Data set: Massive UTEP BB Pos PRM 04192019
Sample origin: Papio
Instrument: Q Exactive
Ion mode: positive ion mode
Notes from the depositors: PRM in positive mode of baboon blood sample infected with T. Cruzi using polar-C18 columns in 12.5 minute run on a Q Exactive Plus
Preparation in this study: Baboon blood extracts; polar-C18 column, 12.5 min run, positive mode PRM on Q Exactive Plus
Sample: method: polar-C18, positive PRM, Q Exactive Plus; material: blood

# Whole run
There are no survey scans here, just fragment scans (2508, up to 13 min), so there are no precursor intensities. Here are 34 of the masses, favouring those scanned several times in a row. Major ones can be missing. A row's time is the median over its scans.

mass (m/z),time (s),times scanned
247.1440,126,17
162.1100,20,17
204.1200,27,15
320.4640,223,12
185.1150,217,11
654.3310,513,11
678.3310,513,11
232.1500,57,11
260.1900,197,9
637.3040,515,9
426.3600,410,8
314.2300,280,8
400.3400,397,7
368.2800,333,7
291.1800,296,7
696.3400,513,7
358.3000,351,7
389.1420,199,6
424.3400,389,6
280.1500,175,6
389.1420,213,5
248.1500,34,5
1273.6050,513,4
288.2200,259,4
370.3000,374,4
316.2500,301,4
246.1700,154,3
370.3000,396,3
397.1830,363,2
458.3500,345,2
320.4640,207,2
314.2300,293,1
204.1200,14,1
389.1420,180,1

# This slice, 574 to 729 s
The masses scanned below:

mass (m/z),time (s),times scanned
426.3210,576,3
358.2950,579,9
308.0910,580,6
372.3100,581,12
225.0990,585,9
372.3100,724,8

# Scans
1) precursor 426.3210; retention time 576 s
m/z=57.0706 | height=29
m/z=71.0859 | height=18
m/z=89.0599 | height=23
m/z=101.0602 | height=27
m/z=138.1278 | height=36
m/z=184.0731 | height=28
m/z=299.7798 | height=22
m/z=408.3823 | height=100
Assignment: Tentative composition C24H44NO5+. A better scan would help confirm this. Estimated probability 0.73.
Fragment ions: 57.0706 C4H9+; 71.0859 C5H11+; 101.0602 C5H9O2+; 138.1278 C9H16N+
Ranked candidates for C24H40O5 [M+NH4]+: Muricholic acid, CC(CCC(=O)O)C1CCC2C3C(O)C(O)C4CC(O)CCC4(C)C3CCC12C 0.21; not listed 0.79

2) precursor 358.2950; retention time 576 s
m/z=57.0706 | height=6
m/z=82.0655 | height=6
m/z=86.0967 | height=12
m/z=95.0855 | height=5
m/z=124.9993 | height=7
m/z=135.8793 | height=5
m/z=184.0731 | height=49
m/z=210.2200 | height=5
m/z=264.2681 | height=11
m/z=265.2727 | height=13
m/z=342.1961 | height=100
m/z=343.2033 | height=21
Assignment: Low-mass fragments fit 86.0967 C5H12N+, 82.0655 C5H8N+, 57.0706 C4H9+.

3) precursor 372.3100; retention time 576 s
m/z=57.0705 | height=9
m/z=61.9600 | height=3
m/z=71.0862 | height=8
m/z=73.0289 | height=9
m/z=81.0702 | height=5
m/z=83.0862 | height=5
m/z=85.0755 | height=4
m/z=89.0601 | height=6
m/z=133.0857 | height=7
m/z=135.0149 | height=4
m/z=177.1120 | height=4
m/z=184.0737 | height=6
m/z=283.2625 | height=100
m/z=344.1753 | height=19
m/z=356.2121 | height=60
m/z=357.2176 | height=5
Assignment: Tentative composition C21H42NO4+. A better scan would help confirm this. Estimated probability 0.70.
Fragment ions: 57.0705 C4H9+; 71.0862 C5H11+; 73.0289 C3H5O2+; 81.0702 C6H9+; 83.0862 C6H11+; 283.2625 C18H35O2+ loss of C3H7NO2

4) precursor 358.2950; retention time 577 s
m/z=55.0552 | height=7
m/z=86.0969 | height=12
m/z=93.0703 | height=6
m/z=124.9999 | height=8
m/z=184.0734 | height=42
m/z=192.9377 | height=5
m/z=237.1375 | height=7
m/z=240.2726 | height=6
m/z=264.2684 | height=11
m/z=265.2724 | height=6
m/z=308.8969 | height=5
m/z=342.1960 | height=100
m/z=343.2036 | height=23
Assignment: Low-mass fragments fit 93.0703 C7H9+, 86.0969 C5H12N+, 55.0552 C4H7+.

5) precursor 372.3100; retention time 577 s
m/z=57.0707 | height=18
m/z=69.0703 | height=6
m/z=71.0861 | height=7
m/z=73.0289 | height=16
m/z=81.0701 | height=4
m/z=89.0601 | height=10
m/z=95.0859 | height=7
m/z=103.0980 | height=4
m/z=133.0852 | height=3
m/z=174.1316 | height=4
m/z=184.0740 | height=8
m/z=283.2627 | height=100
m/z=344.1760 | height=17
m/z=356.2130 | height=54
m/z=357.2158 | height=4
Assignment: Tentative composition C21H42NO4+. A better scan would help confirm this. Estimated probability 0.70.
Fragment ions: 57.0707 C4H9+; 69.0703 C5H9+; 71.0861 C5H11+; 73.0289 C3H5O2+; 81.0701 C6H9+; 95.0859 C7H11+; 283.2627 C18H35O2+ loss of C3H7NO2

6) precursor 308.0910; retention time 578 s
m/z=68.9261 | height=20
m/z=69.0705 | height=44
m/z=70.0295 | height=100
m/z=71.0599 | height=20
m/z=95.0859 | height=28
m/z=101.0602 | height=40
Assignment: Low-mass fragments fit 95.0859 C7H11+, 71.0599 C3H7N2+, 70.0295 C3H4NO+, 69.0705 C5H9+. Formula candidates: C10H18N3O6S+ 0.22.

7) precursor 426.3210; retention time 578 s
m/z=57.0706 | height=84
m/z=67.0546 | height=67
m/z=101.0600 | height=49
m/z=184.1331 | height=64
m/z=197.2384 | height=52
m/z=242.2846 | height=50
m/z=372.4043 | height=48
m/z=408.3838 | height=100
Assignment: Tentative composition C24H44NO5+. A better scan would help confirm this. Estimated probability 0.73.
Fragment ions: 57.0706 C4H9+; 67.0546 C5H7+; 101.0600 C5H9O2+; 184.1331 C10H18NO2+; 242.2846 C16H36N+
Ranked candidates for C24H40O5 [M+NH4]+: Muricholic acid, CC(CCC(=O)O)C1CCC2C3C(O)C(O)C4CC(O)CCC4(C)C3CCC12C 0.21; not listed 0.79

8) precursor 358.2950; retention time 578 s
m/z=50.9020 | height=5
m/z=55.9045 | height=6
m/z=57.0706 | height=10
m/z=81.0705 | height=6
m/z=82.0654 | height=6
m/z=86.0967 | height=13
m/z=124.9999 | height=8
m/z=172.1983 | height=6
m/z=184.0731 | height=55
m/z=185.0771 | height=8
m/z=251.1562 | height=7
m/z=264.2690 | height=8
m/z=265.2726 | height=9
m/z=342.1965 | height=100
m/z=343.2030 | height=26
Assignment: Low-mass fragments fit 86.0967 C5H12N+, 82.0654 C5H8N+, 81.0705 C6H9+, 57.0706 C4H9+.

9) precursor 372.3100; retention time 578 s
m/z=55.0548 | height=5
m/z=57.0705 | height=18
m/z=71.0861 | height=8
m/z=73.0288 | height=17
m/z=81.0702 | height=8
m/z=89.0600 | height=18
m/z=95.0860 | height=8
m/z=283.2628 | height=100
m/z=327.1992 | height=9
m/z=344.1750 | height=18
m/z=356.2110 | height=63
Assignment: Tentative composition C21H42NO4+. A better scan would help confirm this. Estimated probability 0.70.
Fragment ions: 55.0548 C4H7+; 57.0705 C4H9+; 71.0861 C5H11+; 73.0288 C3H5O2+; 81.0702 C6H9+; 95.0860 C7H11+; 283.2628 C18H35O2+ loss of C3H7NO2

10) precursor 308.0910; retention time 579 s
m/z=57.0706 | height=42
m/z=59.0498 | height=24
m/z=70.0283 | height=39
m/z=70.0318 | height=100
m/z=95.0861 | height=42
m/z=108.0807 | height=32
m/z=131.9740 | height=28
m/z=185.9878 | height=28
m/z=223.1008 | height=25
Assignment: Low-mass fragments fit 95.0861 C7H11+, 70.0283 C3H4NO+, 59.0498 C3H7O+, 57.0706 C4H9+.

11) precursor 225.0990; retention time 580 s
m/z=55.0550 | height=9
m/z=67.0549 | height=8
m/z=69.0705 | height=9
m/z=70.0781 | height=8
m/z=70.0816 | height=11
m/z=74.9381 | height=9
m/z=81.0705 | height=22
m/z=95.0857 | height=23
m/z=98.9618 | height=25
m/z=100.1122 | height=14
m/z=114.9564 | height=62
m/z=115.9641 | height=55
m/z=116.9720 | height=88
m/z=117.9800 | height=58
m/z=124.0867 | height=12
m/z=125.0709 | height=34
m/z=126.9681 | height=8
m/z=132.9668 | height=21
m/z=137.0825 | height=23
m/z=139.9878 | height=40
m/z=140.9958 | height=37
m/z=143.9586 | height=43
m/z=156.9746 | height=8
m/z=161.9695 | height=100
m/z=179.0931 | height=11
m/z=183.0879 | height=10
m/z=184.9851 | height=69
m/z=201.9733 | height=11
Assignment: Reads as inorganic or metal-containing ion. A better scan would help confirm this. Estimated probability 0.78.

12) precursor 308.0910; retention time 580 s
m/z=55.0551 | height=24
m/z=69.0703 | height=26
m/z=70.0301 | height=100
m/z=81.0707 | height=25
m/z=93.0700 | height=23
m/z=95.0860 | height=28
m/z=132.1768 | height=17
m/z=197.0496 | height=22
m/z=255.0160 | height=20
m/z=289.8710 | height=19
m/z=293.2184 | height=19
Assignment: Formula candidates: C18H14NO4+ 0.52; C10H18N3O6S+ 0.18. Under C18H14NO4+: fragment formulas: 70.0301 C3H4NO+, 55.0551 C4H7+.

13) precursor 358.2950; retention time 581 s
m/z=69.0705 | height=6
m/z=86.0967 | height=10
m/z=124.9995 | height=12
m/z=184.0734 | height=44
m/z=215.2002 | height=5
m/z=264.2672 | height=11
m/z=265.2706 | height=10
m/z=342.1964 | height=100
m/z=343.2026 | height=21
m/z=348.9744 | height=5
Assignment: Low-mass fragments fit 86.0967 C5H12N+, 69.0705 C5H9+.

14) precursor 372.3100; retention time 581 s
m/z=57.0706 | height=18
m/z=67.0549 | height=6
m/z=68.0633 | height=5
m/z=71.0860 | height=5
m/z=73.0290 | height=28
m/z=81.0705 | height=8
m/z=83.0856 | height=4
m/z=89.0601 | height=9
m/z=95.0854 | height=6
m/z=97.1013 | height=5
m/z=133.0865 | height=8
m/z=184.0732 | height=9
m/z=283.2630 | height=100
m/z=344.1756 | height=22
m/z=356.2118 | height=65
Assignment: Tentative composition C21H42NO4+. A better scan would help confirm this. Estimated probability 0.70.
Fragment ions: 57.0706 C4H9+; 67.0549 C5H7+; 71.0860 C5H11+; 73.0290 C3H5O2+; 81.0705 C6H9+; 83.0856 C6H11+; 95.0854 C7H11+; 97.1013 C7H13+; 283.2630 C18H35O2+ loss of C3H7NO2

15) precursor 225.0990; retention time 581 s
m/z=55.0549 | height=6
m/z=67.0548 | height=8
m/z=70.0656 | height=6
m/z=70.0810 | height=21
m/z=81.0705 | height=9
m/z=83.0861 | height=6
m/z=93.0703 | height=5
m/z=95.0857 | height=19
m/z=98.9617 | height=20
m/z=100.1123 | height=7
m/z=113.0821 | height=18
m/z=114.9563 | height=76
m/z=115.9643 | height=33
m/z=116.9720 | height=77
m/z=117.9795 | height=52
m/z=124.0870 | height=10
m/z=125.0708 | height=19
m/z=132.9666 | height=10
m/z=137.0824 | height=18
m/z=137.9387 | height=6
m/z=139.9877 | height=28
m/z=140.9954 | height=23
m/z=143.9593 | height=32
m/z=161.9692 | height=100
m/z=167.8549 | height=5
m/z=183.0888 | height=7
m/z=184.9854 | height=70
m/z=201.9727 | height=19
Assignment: Reads as inorganic or metal-containing ion. A better scan would help confirm this. Estimated probability 0.78.

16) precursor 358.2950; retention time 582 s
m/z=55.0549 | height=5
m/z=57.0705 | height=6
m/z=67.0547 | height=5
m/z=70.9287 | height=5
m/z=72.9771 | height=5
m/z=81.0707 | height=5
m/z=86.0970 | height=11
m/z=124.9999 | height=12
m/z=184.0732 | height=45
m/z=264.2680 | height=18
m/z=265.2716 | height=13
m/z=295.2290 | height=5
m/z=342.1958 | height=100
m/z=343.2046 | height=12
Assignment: Low-mass fragments fit 86.0970 C5H12N+, 81.0707 C6H9+, 67.0547 C5H7+, 57.0705 C4H9+.

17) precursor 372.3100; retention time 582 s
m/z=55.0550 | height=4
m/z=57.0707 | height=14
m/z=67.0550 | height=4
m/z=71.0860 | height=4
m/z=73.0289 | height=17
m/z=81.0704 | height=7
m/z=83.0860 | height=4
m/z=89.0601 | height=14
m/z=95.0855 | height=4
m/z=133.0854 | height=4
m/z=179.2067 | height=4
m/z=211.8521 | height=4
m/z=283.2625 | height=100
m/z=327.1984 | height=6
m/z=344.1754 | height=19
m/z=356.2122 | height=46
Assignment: Tentative composition C21H42NO4+. A better scan would help confirm this. Estimated probability 0.70.
Fragment ions: 57.0707 C4H9+; 73.0289 C3H5O2+; 81.0704 C6H9+; 83.0860 C6H11+; 95.0855 C7H11+; 283.2625 C18H35O2+ loss of C3H7NO2

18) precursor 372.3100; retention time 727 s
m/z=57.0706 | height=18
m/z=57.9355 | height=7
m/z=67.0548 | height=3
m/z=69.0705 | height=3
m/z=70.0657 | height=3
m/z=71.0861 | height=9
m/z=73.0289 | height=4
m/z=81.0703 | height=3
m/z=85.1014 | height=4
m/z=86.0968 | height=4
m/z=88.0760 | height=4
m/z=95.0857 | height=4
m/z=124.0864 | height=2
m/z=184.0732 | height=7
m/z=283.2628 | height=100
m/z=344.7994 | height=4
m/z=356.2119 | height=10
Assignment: The ion is C21H42NO4+. Estimated probability 0.98.
Fragment ions: 57.0706 C4H9+; 71.0861 C5H11+; 85.1014 C6H13+; 86.0968 C5H12N+; 88.0760 C4H10NO+; 95.0857 C7H11+; 283.2628 C18H35O2+ loss of C3H7NO2

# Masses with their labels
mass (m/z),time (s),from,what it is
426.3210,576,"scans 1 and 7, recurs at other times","tentatively C24H44NO5+ (perhaps background, or a peak's tail)"
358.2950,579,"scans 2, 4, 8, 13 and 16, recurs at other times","not assigned (perhaps background, or a peak's tail)"
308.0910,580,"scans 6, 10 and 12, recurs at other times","not assigned (perhaps background, or a peak's tail)"
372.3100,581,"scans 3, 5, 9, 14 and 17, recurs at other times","tentatively C21H42NO4+ (perhaps background, or a peak's tail)"
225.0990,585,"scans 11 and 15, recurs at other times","probably an inorganic or metal-containing ion (perhaps background, or a peak's tail)"
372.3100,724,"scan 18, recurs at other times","C21H42NO4+ (perhaps background, or a peak's tail)"